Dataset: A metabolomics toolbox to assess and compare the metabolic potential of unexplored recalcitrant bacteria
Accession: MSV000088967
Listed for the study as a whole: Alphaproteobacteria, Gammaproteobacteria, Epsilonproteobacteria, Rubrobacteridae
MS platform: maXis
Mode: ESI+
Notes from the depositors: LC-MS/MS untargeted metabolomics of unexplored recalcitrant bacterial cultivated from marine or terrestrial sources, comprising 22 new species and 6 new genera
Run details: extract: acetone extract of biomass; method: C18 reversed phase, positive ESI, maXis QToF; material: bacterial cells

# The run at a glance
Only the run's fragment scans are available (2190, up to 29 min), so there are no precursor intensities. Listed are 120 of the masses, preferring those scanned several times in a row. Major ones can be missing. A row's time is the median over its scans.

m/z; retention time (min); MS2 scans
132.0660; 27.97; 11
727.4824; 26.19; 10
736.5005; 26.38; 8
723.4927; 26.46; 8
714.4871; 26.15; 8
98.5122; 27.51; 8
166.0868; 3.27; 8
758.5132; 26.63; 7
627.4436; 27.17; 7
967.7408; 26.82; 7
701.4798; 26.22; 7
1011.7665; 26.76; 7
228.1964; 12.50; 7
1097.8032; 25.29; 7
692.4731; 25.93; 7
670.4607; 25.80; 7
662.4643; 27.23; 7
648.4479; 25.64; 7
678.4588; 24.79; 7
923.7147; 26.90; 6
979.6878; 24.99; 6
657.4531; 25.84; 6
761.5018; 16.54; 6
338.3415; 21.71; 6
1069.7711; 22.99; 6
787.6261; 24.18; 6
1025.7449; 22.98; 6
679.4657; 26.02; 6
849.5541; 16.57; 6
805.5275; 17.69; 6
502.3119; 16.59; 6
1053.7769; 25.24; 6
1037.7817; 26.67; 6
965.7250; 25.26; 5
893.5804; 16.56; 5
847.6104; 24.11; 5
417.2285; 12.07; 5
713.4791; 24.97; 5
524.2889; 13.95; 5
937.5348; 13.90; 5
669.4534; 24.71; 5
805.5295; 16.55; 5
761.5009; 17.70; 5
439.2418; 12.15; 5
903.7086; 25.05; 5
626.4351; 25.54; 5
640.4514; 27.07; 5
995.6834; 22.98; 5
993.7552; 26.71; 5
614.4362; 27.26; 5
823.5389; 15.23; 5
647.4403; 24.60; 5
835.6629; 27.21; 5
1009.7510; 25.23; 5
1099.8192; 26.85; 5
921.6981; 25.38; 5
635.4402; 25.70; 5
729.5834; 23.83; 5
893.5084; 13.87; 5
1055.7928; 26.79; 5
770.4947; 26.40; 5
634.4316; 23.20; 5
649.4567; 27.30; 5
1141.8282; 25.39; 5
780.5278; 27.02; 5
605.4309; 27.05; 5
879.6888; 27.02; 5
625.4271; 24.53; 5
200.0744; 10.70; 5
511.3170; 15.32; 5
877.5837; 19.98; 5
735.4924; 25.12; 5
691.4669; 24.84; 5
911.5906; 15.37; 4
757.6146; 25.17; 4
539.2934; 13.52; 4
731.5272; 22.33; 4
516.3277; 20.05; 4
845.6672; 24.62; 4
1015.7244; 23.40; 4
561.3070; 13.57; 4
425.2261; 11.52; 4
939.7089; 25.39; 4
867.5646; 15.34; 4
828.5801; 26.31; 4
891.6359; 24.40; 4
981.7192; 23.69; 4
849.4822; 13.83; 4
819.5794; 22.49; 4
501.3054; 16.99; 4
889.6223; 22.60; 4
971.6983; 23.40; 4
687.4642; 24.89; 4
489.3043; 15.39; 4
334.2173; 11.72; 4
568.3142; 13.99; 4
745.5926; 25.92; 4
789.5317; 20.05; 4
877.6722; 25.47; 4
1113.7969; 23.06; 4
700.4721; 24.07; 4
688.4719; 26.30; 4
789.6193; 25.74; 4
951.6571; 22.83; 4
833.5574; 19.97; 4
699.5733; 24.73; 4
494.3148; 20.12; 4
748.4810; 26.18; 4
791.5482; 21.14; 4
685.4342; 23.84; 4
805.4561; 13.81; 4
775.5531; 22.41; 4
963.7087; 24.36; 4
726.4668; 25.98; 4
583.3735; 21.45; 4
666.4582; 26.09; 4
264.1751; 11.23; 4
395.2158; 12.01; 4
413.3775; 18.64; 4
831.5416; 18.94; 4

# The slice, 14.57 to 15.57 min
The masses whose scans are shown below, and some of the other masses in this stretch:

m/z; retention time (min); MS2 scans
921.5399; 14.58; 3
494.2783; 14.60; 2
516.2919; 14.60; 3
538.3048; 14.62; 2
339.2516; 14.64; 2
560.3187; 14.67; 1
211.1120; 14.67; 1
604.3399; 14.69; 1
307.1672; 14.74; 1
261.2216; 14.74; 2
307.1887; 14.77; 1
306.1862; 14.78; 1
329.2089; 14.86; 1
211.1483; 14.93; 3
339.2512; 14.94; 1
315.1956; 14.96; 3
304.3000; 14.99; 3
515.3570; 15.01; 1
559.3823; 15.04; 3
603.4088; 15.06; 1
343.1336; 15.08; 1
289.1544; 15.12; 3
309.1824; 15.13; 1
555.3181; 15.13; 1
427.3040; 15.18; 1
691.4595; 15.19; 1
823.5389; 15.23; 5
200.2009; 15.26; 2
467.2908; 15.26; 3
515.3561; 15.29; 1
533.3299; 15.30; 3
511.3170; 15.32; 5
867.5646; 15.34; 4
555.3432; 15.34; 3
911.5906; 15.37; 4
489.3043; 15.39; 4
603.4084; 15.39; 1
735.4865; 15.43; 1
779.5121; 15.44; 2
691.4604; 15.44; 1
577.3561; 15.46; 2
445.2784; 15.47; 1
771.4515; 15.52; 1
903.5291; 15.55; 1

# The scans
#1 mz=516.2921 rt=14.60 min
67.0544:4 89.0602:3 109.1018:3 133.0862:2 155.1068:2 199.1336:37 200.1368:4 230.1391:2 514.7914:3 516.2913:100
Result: Fragments with one fitting formula: 109.1018 C8H13+, 89.0602 C4H9O2+, 67.0544 C5H7+. Candidate ion formulas, none certain: C24H42N3O9+, score 0.21. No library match.

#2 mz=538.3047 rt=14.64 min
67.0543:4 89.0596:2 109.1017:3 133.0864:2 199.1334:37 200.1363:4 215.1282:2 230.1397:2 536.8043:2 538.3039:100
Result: Fragments with one fitting formula: 133.0864 C6H13O3+, 109.1017 C8H13+, 89.0596 C4H9O2+, 67.0543 C5H7+. Formula: undetermined. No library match.

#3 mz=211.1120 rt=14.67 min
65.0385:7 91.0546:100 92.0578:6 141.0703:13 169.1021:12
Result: Ion formula C15H15O+; adduct and structure open. (p = 0.99)

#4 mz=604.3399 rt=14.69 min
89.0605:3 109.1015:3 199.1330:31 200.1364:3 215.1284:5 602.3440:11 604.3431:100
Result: Fragments with one fitting formula: 109.1015 C8H13+, 89.0605 C4H9O2+. Formula: undetermined. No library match.

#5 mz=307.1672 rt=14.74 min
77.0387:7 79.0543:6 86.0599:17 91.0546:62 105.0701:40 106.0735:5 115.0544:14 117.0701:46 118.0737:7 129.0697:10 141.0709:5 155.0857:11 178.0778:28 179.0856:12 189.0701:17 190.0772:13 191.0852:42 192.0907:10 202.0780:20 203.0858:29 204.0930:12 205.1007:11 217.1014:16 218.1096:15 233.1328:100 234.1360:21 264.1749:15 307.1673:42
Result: Fragments with one fitting formula: 117.0701 C9H9+, 115.0544 C9H7+, 105.0701 C8H9+, 91.0546 C7H7+, 86.0599 C4H8NO+. Formula: undetermined. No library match.

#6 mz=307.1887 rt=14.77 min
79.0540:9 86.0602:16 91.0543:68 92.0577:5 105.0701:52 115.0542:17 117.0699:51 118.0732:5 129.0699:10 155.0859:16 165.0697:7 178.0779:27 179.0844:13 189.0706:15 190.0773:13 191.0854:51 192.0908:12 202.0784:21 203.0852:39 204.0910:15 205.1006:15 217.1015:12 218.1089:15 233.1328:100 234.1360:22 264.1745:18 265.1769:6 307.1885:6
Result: Tentatively CC(=O)N(C)CCC=C1c2ccccc2CCc2ccccc21 (C21H23NO, [M+H]+). The selected precursor is its M+1 isotope peak. (p = 0.60)

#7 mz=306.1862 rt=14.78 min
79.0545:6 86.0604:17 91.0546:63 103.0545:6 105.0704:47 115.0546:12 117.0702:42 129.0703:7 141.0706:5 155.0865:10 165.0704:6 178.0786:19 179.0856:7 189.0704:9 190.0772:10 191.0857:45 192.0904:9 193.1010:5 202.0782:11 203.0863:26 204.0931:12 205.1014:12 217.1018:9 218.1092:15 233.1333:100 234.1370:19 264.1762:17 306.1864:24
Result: Precursor loses C2H2O to 264.1762. [M+H]+ of C21H23NO, probably CC(=O)N(C)CCC=C1c2ccccc2CCc2ccccc21. (p = 0.71). Class: Dibenzocycloheptenes.
Chance of each structure for C21H23NO [M+H]+:
  CC(=O)N(C)CCC=C1c2ccccc2CCc2ccccc21: 71%
  none of these: 29%

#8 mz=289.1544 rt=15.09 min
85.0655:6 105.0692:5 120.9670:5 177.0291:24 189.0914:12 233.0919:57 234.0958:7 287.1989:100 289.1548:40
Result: Precursor loses C4H8 to 233.0919. Ion formula probably C12H27NaO4P+.

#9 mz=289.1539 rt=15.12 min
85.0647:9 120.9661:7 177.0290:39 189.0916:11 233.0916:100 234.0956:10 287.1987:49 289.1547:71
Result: Precursor loses C4H8 to 233.0916. Tentatively Triisobutyl phosphate, CC(C)COP(=O)(OCC(C)C)OCC(C)C (C12H27O4P, [M+Na]+). This scan alone may not settle the call. (p = 0.66).
Chance of each structure for C12H27O4P [M+Na]+:
  Triisobutyl phosphate, CC(C)COP(=O)(OCC(C)C)OCC(C)C: 66%
  none of these: 34%

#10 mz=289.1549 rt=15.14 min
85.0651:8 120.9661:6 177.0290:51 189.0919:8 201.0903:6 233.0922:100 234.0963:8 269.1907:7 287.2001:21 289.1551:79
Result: Precursor loses C4H8 to 233.0922. Tentatively Triisobutyl phosphate, CC(C)COP(=O)(OCC(C)C)OCC(C)C (C12H27O4P, [M+Na]+). This scan alone may not settle the call. (p = 0.66).
Chance of each structure for C12H27O4P [M+Na]+:
  Triisobutyl phosphate, CC(C)COP(=O)(OCC(C)C)OCC(C)C: 66%
  none of these: 34%

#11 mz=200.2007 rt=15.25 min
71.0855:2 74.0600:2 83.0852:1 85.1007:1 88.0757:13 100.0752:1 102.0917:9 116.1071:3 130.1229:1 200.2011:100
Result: Likely Dodecanamide, CCCCCCCCCCCC(N)=O or a close isomer (C12H25NO, [M+H]+). (p = 0.82)

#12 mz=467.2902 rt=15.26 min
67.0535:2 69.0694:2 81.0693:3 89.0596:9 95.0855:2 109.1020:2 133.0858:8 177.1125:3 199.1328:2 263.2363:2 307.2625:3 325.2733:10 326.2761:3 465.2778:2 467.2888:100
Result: Fragments with one fitting formula: 95.0855 C7H11+, 89.0596 C4H9O2+, 81.0693 C6H9+, 69.0694 C5H9+, 67.0535 C5H7+. Formula: undetermined. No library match.

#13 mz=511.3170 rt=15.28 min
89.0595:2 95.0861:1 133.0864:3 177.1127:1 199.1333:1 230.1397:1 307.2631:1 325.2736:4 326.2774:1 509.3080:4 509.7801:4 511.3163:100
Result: Fragments with one fitting formula: 133.0864 C6H13O3+, 95.0861 C7H11+, 89.0595 C4H9O2+. Formula: undetermined. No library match.

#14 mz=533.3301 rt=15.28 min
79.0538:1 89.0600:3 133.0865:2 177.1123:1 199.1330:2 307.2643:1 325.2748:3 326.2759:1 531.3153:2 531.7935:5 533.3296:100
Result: Fragments with one fitting formula: 133.0865 C6H13O3+, 89.0600 C4H9O2+, 79.0538 C6H7+. Formula: undetermined. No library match.

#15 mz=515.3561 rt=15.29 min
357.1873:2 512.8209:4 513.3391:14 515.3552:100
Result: Ion formula probably C26H52NaO8+.

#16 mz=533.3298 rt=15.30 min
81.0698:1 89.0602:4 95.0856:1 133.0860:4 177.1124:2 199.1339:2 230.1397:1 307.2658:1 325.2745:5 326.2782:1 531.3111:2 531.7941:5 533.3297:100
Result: Fragments with one fitting formula: 95.0856 C7H11+, 89.0602 C4H9O2+, 81.0698 C6H9+. Formula: undetermined. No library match.

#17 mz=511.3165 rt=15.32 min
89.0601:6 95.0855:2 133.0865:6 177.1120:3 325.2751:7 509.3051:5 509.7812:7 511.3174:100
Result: Fragments with one fitting formula: 133.0865 C6H13O3+, 95.0855 C7H11+, 89.0601 C4H9O2+. Formula: undetermined. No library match.

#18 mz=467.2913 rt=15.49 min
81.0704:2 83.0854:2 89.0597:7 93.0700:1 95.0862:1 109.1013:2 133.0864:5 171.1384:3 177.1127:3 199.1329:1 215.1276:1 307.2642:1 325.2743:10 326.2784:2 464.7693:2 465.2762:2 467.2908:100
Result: Fragments with one fitting formula: 171.1384 C10H19O2+, 133.0864 C6H13O3+, 109.1013 C8H13+, 89.0597 C4H9O2+, 81.0704 C6H9+. Formula: undetermined. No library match.

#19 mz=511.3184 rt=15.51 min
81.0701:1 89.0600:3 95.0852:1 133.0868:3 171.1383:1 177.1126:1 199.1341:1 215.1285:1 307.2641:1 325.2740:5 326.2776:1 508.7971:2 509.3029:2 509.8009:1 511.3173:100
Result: Fragments with one fitting formula: 133.0868 C6H13O3+, 95.0852 C7H11+, 89.0600 C4H9O2+, 81.0701 C6H9+. Formula: undetermined. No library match.

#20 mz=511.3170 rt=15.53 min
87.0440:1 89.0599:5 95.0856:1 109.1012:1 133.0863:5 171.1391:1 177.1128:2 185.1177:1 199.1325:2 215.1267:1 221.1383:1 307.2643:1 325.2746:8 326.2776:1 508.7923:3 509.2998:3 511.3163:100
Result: Fragments with one fitting formula: 171.1391 C10H19O2+, 133.0863 C6H13O3+, 95.0856 C7H11+, 89.0599 C4H9O2+, 87.0440 C4H7O2+. Formula: undetermined. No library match.

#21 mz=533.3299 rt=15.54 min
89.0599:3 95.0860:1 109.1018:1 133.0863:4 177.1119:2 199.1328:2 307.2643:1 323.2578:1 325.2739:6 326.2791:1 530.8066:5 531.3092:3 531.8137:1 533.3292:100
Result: Fragments with one fitting formula: 133.0863 C6H13O3+, 109.1018 C8H13+, 95.0860 C7H11+, 89.0599 C4H9O2+. Formula: undetermined. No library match.

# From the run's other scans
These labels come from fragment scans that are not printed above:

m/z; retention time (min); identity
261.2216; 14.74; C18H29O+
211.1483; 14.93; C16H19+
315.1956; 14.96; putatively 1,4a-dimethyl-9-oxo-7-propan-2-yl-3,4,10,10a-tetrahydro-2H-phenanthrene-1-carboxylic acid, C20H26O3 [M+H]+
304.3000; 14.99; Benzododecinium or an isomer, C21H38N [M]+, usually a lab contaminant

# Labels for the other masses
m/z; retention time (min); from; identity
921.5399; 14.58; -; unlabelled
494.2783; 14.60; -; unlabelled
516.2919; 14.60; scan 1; unlabelled
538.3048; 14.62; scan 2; unlabelled
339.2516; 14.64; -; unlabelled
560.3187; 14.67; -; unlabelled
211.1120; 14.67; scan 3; C15H15O+
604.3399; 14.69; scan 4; unlabelled
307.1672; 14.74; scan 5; unlabelled
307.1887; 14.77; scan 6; perhaps an isotope peak of C21H24NO+
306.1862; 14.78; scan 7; likely CC(=O)N(C)CCC=C1c2ccccc2CCc2ccccc21, C21H23NO [M+H]+
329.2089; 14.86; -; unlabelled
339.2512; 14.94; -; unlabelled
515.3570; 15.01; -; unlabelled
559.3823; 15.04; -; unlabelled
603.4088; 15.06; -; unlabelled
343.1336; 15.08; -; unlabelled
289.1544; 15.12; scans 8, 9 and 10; tentatively Triisobutyl phosphate, C12H27O4P [M+Na]+, usually a lab contaminant
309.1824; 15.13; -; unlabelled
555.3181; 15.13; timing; probably [2M+Na]+ of the molecule that gives 289.1544 (tentatively Triisobutyl phosphate), usually a lab contaminant
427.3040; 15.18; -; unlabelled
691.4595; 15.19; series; probably a PEG-type polymer or detergent, in a series 44.026 Da apart in neutral mass
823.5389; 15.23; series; probably a PEG-type polymer or detergent, in a series 44.026 Da apart in neutral mass
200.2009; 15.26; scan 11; likely Dodecanamide or an isomer, C12H25NO [M+H]+, usually a lab contaminant
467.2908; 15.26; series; probably a PEG-type polymer or detergent, in a series 44.026 Da apart in neutral mass
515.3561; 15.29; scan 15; tentatively C26H52NaO8+
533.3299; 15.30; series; probably a PEG-type polymer or detergent, in a series 44.026 Da apart in neutral mass
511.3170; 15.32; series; probably a PEG-type polymer or detergent, in a series 44.026 Da apart in neutral mass
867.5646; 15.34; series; probably a PEG-type polymer or detergent, in a series 44.026 Da apart in neutral mass
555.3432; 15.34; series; probably a PEG-type polymer or detergent, in a series 44.026 Da apart in neutral mass
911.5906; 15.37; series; probably a PEG-type polymer or detergent, in a series 44.026 Da apart in neutral mass
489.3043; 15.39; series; probably a PEG-type polymer or detergent, in a series 44.026 Da apart in neutral mass
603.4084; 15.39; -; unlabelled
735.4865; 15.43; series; probably a PEG-type polymer or detergent, in a series 44.026 Da apart in neutral mass
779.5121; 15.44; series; probably a PEG-type polymer or detergent, in a series 44.026 Da apart in neutral mass
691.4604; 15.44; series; probably a PEG-type polymer or detergent, in a series 44.026 Da apart in neutral mass
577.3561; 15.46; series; probably a PEG-type polymer or detergent, in a series 44.026 Da apart in neutral mass
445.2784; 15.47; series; probably a PEG-type polymer or detergent, in a series 44.026 Da apart in neutral mass
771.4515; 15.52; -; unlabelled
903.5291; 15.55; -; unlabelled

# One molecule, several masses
- At 15.12 min, 2 masses probably come from one molecule, tentatively Triisobutyl phosphate (C12H27O4P), usually a lab contaminant: 289.1544 [M+Na]+ and 555.3181 [2M+Na]+.